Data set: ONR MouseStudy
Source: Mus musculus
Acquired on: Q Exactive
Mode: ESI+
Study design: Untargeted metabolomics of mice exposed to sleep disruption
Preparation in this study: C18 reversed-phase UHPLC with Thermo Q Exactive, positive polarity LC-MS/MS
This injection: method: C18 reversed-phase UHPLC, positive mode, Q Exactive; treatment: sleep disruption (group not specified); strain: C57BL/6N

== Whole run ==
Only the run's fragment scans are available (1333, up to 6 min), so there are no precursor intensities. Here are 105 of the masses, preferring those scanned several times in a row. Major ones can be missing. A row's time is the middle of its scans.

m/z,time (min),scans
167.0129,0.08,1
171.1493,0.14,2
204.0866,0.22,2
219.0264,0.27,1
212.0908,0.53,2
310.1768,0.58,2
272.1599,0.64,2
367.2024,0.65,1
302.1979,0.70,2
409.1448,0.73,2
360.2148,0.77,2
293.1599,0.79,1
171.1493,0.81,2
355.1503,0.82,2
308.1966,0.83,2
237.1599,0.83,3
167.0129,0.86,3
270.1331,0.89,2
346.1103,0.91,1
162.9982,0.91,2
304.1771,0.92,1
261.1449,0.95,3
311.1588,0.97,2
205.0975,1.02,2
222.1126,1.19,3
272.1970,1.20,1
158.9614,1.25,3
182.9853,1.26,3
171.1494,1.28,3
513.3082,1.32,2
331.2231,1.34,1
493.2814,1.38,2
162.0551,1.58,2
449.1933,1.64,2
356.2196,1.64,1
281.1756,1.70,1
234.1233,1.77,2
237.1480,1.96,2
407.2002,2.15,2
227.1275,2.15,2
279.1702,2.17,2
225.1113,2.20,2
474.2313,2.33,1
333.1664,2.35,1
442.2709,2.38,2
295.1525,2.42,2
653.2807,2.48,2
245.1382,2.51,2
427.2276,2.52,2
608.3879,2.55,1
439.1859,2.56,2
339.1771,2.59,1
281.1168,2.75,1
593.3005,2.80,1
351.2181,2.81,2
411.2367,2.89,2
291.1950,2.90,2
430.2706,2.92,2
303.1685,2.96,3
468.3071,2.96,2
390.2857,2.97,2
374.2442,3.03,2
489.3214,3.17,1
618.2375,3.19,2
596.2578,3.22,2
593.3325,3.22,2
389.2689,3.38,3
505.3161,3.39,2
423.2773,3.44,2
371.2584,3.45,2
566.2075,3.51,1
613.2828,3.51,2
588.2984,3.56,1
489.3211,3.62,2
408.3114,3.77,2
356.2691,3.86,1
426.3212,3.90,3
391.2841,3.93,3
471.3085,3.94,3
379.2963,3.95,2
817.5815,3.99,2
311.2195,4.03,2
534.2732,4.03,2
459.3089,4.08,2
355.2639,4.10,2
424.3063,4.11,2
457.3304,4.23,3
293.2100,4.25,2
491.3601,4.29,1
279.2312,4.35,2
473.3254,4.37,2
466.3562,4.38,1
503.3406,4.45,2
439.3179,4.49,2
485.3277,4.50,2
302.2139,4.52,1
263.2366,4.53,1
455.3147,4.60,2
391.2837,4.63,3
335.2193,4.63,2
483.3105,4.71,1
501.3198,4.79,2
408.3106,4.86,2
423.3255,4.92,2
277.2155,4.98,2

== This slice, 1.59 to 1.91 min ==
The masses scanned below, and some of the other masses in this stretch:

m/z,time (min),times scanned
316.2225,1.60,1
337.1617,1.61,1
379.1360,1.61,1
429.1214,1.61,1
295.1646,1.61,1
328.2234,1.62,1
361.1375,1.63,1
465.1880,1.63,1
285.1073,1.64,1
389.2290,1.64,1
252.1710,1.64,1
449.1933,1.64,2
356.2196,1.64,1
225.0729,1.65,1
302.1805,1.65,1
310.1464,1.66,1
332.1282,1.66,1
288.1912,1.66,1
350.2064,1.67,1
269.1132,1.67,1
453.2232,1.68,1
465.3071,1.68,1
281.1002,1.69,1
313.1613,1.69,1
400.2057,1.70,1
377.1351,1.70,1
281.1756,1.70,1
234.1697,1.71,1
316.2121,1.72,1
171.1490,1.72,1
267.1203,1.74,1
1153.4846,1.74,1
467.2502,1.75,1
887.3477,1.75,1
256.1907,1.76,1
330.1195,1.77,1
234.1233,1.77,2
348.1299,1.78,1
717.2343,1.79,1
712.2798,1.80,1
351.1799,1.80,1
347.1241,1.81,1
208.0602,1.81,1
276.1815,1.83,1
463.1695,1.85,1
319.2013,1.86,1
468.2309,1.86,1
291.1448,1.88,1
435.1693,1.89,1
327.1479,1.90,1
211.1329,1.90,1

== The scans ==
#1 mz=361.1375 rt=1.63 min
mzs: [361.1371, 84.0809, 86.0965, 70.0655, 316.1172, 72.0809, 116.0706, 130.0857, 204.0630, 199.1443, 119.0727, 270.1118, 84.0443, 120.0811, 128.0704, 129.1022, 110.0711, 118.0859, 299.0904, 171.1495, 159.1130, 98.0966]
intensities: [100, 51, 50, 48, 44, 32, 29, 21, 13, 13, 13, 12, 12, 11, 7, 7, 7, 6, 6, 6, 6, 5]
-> Formula candidates: C18H21N2O6+, score 0.20. Mass differences fit CH3NO to 316.1172. Fragments with one fitting formula: 120.0811 C8H10N+, 118.0859 C5H12NO2+, 116.0706 C5H10NO2+, 98.0966 C6H12N+, 86.0965 C5H12N+, 84.0809 C5H10N+, 84.0443 C4H6NO+, 72.0809 C4H10N+, 70.0655 C4H8N+.

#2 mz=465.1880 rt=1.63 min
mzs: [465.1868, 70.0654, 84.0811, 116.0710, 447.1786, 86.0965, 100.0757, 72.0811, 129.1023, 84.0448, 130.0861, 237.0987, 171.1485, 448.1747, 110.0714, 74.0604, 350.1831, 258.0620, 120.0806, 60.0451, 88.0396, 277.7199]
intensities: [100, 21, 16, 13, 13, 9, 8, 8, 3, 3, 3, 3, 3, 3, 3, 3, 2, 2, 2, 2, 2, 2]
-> Formula candidates: C22H29N2O9+, score 0.26; C23H33N2O4S2+, score 0.11. Mass differences fit H2O to 447.1786. Fragments with one fitting formula: 120.0806 C8H10N+, 116.0710 C5H10NO2+, 88.0396 C3H6NO2+, 86.0965 C5H12N+, 84.0811 C5H10N+, 84.0448 C4H6NO+, 74.0604 C3H8NO+, 72.0811 C4H10N+, 70.0654 C4H8N+, 60.0451 C2H6NO+.

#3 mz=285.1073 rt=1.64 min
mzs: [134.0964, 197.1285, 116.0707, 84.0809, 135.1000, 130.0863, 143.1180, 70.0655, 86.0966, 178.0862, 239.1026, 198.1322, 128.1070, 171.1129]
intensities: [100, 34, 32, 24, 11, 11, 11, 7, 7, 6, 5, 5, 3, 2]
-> Formula candidates: C12H17N2O6+, score 0.80. If right, neutral C12H16N2O6, [M+H]+. If C12H17N2O6+: fragments: 239.1026 C11H15N2O4+, 197.1285 C10H17N2O2+, 178.0862 C10H12NO2+, 134.0964 C9H12N+, 130.0863 C6H12NO2+, 116.0707 C5H10NO2+, 86.0966 C5H12N+, 84.0809 C5H10N+, 70.0655 C4H8N+.

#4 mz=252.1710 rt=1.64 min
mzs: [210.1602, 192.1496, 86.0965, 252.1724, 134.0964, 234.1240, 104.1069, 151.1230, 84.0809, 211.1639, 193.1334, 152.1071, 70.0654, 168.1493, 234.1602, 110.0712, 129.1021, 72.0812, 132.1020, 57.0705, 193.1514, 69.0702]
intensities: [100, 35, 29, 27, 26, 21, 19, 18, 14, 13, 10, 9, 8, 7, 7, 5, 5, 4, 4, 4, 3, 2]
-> C13H22N3O2+; most likely C13H21N3O2 as [M+H]+. No structure assigned. This scan alone may not settle the call. Estimated probability 0.72.
Annotated peaks:
252.1724: precursor
234.1602: C13H20N3O+ (loss of H2O)
210.1602: C11H20N3O+ (loss of C2H2O)
193.1334: C11H17N2O+ (loss of C2H5NO)
192.1496: C11H18N3+ (loss of C2H4O2)
168.1493: C9H18N3+ (loss of C4H4O2)
152.1071: C9H14NO+
151.1230: C9H15N2+
134.0964: C9H12N+
132.1020: C6H14NO2+
129.1021: C6H13N2O+
110.0712: C5H8N3+
104.1069: C5H14NO+
86.0965: C5H12N+
84.0809: C5H10N+
72.0812: C4H10N+
70.0654: C4H8N+
57.0705: C4H9+

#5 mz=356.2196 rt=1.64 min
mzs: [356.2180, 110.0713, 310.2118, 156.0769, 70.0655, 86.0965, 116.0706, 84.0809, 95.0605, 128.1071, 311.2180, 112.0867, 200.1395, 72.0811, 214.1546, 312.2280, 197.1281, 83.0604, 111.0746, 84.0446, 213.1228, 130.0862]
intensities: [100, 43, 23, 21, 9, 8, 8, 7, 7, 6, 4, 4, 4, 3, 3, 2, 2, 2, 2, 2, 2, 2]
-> C17H30N3O5+; most likely C17H29N3O5 as [M+H]+. No structure assigned. Estimated probability 0.83. Likely class: Carboxylic acids and derivatives.
Annotated peaks:
356.2180: precursor
312.2280: C16H30N3O3+ (loss of CO2)
310.2118: C16H28N3O3+ (loss of CH2O2)
214.1546: C10H20N3O2+
213.1228: C10H17N2O3+
200.1395: C9H18N3O2+
197.1281: C10H17N2O2+
156.0769: C6H10N3O2+
130.0862: C6H12NO2+
128.1071: C7H14NO+
116.0706: C5H10NO2+
112.0867: C5H10N3+
110.0713: C5H8N3+
95.0605: C5H7N2+
86.0965: C5H12N+
84.0809: C5H10N+
84.0446: C4H6NO+
83.0604: C4H7N2+
72.0811: C4H10N+
70.0655: C4H8N+

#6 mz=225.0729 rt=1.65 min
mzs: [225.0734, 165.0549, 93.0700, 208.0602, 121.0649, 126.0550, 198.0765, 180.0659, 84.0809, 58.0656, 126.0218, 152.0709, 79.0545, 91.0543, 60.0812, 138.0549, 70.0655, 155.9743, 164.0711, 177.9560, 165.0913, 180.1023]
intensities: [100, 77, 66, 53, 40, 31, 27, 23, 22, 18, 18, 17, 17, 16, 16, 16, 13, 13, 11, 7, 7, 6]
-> Fragments with one fitting formula: 93.0700 C7H9+, 79.0545 C6H7+.

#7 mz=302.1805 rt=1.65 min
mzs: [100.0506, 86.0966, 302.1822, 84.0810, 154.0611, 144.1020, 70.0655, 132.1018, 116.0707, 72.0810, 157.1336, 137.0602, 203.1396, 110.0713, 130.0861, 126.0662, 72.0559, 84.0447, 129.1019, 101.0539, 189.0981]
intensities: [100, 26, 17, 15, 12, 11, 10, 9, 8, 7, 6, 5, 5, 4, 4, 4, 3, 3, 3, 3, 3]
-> Best ion formula, uncertain: C12H24N5O4+. Estimated probability 0.50.
Annotated peaks:
302.1822: precursor
203.1396: C9H19N2O3+ (loss of C3H5N3O)
157.1336: C8H17N2O+
154.0611: C6H8N3O2+
144.1020: C7H14NO2+
137.0602: C8H9O2+
132.1018: C6H14NO2+
116.0707: C5H10NO2+
110.0713: C5H8N3+
100.0506: C3H6N3O+
86.0966: C5H12N+
84.0810: C5H10N+
72.0810: C4H10N+
70.0655: C4H8N+

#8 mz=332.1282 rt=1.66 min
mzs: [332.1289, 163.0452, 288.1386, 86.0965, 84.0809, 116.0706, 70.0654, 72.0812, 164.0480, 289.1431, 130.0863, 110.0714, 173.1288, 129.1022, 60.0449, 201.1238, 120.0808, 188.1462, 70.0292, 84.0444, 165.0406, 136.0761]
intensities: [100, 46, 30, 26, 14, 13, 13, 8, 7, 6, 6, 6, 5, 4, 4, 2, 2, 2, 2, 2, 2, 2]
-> Mass differences fit CO2 to 288.1386. Fragments with one fitting formula: 116.0706 C5H10NO2+, 86.0965 C5H12N+, 84.0809 C5H10N+, 72.0812 C4H10N+, 70.0654 C4H8N+, 60.0449 C2H6NO+.

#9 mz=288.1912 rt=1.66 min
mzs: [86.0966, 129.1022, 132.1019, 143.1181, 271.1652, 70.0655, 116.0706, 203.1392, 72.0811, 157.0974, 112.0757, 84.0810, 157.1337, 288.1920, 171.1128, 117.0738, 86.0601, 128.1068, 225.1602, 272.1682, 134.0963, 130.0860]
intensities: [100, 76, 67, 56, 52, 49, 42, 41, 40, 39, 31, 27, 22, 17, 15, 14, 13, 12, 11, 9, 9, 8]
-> C13H26N3O4+; most likely C13H25N3O4 as [M+H]+. No structure assigned. This scan alone may not settle the call. Estimated probability 0.93.
Annotated peaks:
288.1920: precursor
271.1652: C13H23N2O4+ (loss of NH3)
225.1602: C12H21N2O2+ (loss of CH5NO2)
203.1392: C9H19N2O3+ (loss of C4H7NO)
171.1128: C8H15N2O2+
157.1337: C8H17N2O+
157.0974: C7H13N2O2+
143.1181: C7H15N2O+
134.0963: C9H12N+
132.1019: C6H14NO2+
130.0860: C6H12NO2+
129.1022: C6H13N2O+
128.1068: C7H14NO+
116.0706: C5H10NO2+
112.0757: C6H10NO+
86.0966: C5H12N+
86.0601: C4H8NO+
84.0810: C5H10N+
72.0811: C4H10N+
70.0655: C4H8N+

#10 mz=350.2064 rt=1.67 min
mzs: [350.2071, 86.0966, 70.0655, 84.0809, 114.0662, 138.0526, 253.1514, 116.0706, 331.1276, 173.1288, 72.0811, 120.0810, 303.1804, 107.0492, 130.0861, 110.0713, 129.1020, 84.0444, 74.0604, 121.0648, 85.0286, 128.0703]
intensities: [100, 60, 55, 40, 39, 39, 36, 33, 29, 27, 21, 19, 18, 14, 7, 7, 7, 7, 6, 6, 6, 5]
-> C16H29N3NaO4+; most likely C16H29N3O4 as [M+Na]+. No structure assigned. Another ion of the same compound would help confirm this. Estimated probability 0.76.
Annotated peaks:
350.2071: precursor
253.1514: C11H22N2NaO3+ (loss of C5H7NO)
173.1288: C8H17N2O2+
138.0526: C5H9NNaO2+
130.0861: C6H12NO2+
129.1020: C6H13N2O+
128.0703: C6H10NO2+
121.0648: C8H9O+
120.0810: C8H10N+
116.0706: C5H10NO2+
114.0662: C4H8N3O+
110.0713: C5H8N3+
107.0492: C7H7O+
86.0966: C5H12N+
85.0286: C4H5O2+
84.0809: C5H10N+
84.0444: C4H6NO+
74.0604: C3H8NO+
72.0811: C4H10N+
70.0655: C4H8N+

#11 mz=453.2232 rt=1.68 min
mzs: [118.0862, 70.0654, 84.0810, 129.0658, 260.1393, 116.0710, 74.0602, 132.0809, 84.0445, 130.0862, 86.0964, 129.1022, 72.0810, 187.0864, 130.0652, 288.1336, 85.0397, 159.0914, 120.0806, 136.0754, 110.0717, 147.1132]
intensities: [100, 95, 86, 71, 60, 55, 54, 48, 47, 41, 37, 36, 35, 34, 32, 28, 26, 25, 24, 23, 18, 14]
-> Formula candidates: C22H33N2O8+, score 0.19. Fragments with one fitting formula: 159.0914 C10H11N2+, 132.0809 C9H10N+, 130.0652 C9H8N+, 129.0658 C5H9N2O2+, 120.0806 C8H10N+, 118.0862 C5H12NO2+, 116.0710 C5H10NO2+, 86.0964 C5H12N+, 85.0397 C3H5N2O+, 84.0810 C5H10N+, 84.0445 C4H6NO+, 74.0602 C3H8NO+, 72.0810 C4H10N+, 70.0654 C4H8N+.

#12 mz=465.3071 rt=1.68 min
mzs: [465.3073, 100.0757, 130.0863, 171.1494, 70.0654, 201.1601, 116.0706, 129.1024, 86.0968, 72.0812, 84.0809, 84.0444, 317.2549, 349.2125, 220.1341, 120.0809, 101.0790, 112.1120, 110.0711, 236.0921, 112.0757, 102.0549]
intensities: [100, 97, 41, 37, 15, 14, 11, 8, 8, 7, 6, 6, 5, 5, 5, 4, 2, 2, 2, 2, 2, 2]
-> C24H41N4O5+; most likely C24H40N4O5 as [M+H]+. No structure assigned. Estimated probability 0.76.
Annotated peaks:
465.3073: precursor
349.2125: C19H29N2O4+
317.2549: C15H33N4O3+
220.1341: C13H18NO2+
201.1601: C10H21N2O2+
171.1494: C9H19N2O+
130.0863: C6H12NO2+
129.1024: C6H13N2O+
116.0706: C5H10NO2+
100.0757: C5H10NO+
86.0968: C5H12N+
84.0809: C5H10N+
84.0444: C4H6NO+
72.0812: C4H10N+
70.0654: C4H8N+
Possible structures for C24H40N4O5 [M+H]+ (probability):
CC(=O)NCCCNCCCCN(CCCNC(=O)C(C)O)C(=O)CCc1ccc(O)cc1 (in silico): 11%
none of these: 89%

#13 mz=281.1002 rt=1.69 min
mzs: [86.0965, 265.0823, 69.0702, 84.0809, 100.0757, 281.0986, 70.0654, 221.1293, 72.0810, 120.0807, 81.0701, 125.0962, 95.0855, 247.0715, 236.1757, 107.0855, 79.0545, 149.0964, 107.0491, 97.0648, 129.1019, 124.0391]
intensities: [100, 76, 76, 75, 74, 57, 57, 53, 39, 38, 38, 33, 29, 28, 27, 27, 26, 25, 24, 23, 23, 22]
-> Fragments with one fitting formula: 120.0807 C8H10N+, 107.0855 C8H11+, 95.0855 C7H11+, 86.0965 C5H12N+, 84.0809 C5H10N+, 81.0701 C6H9+, 79.0545 C6H7+, 72.0810 C4H10N+, 70.0654 C4H8N+, 69.0702 C5H9+.

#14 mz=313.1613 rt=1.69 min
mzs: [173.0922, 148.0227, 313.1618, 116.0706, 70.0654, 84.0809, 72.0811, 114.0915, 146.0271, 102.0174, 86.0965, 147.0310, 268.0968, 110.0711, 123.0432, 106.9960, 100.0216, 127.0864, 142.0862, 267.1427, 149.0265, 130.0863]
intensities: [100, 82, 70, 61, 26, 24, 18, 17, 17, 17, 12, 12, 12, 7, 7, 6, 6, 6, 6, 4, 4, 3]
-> Fragments with one fitting formula: 116.0706 C5H10NO2+, 86.0965 C5H12N+, 84.0809 C5H10N+, 72.0811 C4H10N+, 70.0654 C4H8N+.

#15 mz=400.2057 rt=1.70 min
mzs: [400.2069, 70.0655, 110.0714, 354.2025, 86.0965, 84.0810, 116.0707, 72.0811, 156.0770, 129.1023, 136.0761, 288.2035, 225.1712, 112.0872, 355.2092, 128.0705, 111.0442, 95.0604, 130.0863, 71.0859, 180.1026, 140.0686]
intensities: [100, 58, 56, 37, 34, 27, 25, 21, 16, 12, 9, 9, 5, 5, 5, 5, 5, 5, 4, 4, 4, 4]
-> Best ion formula, uncertain: C18H30N3O7+. Another ion of the same compound would help confirm this. Estimated probability 0.64.
Annotated peaks:
400.2069: precursor
354.2025: C17H28N3O5+ (loss of CH2O2)
180.1026: C10H14NO2+
156.0770: C6H10N3O2+
136.0761: C8H10NO+
130.0863: C6H12NO2+
129.1023: C6H13N2O+
128.0705: C6H10NO2+
116.0707: C5H10NO2+
112.0872: C5H10N3+
111.0442: C6H7O2+
110.0714: C5H8N3+
95.0604: C5H7N2+
86.0965: C5H12N+
84.0810: C5H10N+
72.0811: C4H10N+
71.0859: C5H11+
70.0655: C4H8N+

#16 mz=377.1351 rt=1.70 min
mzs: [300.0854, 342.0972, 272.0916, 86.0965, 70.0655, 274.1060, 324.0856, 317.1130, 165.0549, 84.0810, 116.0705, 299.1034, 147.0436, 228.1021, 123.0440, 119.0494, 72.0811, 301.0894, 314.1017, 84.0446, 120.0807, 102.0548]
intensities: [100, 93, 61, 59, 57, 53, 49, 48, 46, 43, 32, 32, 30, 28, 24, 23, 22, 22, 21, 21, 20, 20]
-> Formula candidates: C18H21N2O7+, score 0.17. Mass differences fit H2O + NH3 to 342.0972, C2H4O2 to 317.1130. Fragments with one fitting formula: 120.0807 C8H10N+, 116.0705 C5H10NO2+, 102.0548 C4H8NO2+, 86.0965 C5H12N+, 84.0810 C5H10N+, 84.0446 C4H6NO+, 72.0811 C4H10N+, 70.0655 C4H8N+.

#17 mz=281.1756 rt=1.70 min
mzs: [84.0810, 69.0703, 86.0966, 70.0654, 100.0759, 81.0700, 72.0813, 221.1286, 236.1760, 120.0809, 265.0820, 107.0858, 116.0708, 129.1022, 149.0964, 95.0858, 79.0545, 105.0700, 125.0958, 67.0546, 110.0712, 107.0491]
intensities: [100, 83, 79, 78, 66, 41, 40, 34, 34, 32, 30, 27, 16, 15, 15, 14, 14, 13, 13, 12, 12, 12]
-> Formula candidates: C17H21N4+, score 0.14. Fragments with one fitting formula: 120.0809 C8H10N+, 116.0708 C5H10NO2+, 107.0858 C8H11+, 105.0700 C8H9+, 95.0858 C7H11+, 86.0966 C5H12N+, 84.0810 C5H10N+, 81.0700 C6H9+, 79.0545 C6H7+, 72.0813 C4H10N+, 70.0654 C4H8N+, 69.0703 C5H9+, 67.0546 C5H7+.

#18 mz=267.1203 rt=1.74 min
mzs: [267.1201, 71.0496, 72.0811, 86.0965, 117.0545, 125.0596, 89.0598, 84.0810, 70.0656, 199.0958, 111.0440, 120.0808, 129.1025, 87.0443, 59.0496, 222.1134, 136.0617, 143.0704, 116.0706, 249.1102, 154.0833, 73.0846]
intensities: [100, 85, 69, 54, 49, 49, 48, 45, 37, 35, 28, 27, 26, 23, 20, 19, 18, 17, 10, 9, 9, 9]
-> Mass differences fit H2O to 249.1102. Fragments with one fitting formula: 120.0808 C8H10N+, 117.0545 C5H9O3+, 116.0706 C5H10NO2+, 89.0598 C4H9O2+, 87.0443 C4H7O2+, 86.0965 C5H12N+, 84.0810 C5H10N+, 72.0811 C4H10N+, 71.0496 C4H7O+, 70.0656 C4H8N+, 59.0496 C3H7O+.

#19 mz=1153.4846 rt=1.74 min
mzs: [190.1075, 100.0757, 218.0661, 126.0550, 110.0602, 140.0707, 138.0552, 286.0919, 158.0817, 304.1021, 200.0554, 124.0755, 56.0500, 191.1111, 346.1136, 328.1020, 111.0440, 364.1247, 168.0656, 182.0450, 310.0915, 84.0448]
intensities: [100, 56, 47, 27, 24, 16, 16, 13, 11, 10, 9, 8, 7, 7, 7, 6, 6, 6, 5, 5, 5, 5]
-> Fragments with one fitting formula: 158.0817 C7H12NO3+, 56.0500 C3H6N+.

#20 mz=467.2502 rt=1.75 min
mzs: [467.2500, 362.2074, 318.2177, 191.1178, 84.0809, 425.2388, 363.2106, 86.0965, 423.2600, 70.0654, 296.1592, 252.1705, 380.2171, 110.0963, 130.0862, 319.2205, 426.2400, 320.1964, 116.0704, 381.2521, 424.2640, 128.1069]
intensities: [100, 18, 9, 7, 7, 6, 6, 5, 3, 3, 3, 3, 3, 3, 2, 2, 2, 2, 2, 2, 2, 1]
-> Best ion formula, uncertain: C22H35N4O7+. Estimated probability 0.66.
Annotated peaks:
467.2500: precursor
425.2388: C20H33N4O6+ (loss of C2H2O)
423.2600: C21H35N4O5+ (loss of CO2)
380.2171: C19H30N3O5+ (loss of C3H5NO2)
362.2074: C19H28N3O4+
320.1964: C17H26N3O3+
318.2177: C18H28N3O2+
296.1592: C14H22N3O4+
252.1705: C13H22N3O2+
191.1178: C11H15N2O+
130.0862: C6H12NO2+
128.1069: C7H14NO+
116.0704: C5H10NO2+
110.0963: C7H12N+
86.0965: C5H12N+
84.0809: C5H10N+
70.0654: C4H8N+
Possible structures for C22H34N4O7 [M+H]+ (probability):
CC(=O)NC(CCCCN=c1ccn(CCCCC(NC(C)=O)C(=O)O)c(C)c1O)C(=O)O: 11%
none of these: 89%

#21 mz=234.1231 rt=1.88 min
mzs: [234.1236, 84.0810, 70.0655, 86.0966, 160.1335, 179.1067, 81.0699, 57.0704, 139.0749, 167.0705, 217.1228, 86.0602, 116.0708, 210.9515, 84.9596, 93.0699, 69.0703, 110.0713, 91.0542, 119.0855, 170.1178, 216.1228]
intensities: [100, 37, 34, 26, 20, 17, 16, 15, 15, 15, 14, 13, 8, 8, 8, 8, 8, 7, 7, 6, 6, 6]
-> Best ion formula, uncertain: C12H16N3O2+. This scan alone may not settle the call. Estimated probability 0.76.
Annotated peaks:
234.1236: precursor
179.1067: C11H15O2+ (loss of CHN3)
139.0749: C8H11O2+ (loss of C4H5N3)
119.0855: C9H11+
116.0708: C5H10NO2+
110.0713: C5H8N3+
93.0699: C7H9+
91.0542: C7H7+
86.0966: C5H12N+
86.0602: C4H8NO+
84.0810: C5H10N+
81.0699: C6H9+
70.0655: C4H8N+
69.0703: C5H9+
57.0704: C4H9+

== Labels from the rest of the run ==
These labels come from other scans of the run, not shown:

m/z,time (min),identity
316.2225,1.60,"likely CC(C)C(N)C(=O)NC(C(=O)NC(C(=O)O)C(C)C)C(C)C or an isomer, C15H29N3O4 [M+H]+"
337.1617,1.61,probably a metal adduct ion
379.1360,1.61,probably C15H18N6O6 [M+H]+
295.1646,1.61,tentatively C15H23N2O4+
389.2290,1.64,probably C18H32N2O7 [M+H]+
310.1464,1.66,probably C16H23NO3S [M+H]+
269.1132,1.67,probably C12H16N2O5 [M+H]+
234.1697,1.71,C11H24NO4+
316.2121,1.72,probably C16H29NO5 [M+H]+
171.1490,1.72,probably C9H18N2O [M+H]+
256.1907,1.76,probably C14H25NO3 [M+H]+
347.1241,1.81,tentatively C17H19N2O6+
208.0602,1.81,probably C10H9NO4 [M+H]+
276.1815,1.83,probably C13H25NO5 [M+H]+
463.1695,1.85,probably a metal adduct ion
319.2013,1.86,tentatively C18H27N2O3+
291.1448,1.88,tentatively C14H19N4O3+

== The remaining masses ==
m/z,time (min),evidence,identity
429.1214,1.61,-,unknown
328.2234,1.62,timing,probably [M+H]+ of the molecule that gives 350.2064 (C16H29N3O4)
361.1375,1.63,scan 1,unknown
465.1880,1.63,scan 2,unknown
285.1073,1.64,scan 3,unknown
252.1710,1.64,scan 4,probably C13H21N3O2 [M+H]+
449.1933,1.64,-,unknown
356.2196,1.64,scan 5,probably C17H29N3O5 [M+H]+
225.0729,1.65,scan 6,unknown
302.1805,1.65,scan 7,tentatively C12H24N5O4+
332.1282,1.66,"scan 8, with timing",probably [M+Na]+ of the molecule that gives 310.1464 (C16H23NO3S)
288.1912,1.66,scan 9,probably C13H25N3O4 [M+H]+
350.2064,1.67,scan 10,probably C16H29N3O4 [M+Na]+
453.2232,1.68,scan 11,unknown
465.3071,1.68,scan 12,probably C24H40N4O5 [M+H]+
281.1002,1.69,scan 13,unknown
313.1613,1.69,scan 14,unknown
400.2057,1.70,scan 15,tentatively C18H30N3O7+
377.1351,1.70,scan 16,unknown
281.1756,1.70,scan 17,unknown
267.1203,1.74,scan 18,unknown
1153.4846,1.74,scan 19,unknown
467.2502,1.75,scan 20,tentatively C22H35N4O7+
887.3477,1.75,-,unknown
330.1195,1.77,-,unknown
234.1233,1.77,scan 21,tentatively C12H16N3O2+
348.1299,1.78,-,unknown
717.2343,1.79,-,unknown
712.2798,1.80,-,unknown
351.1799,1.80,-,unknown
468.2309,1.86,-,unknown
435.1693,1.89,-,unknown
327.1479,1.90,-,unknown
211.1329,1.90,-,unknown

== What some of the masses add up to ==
- At 1.66 min, 2 masses probably come from one molecule, C16H23NO3S: 310.1464 [M+H]+ and 332.1282 [M+Na]+.
- At 1.67 min, 2 masses probably come from one molecule, C16H29N3O4: 350.2064 [M+Na]+ and 328.2234 [M+H]+.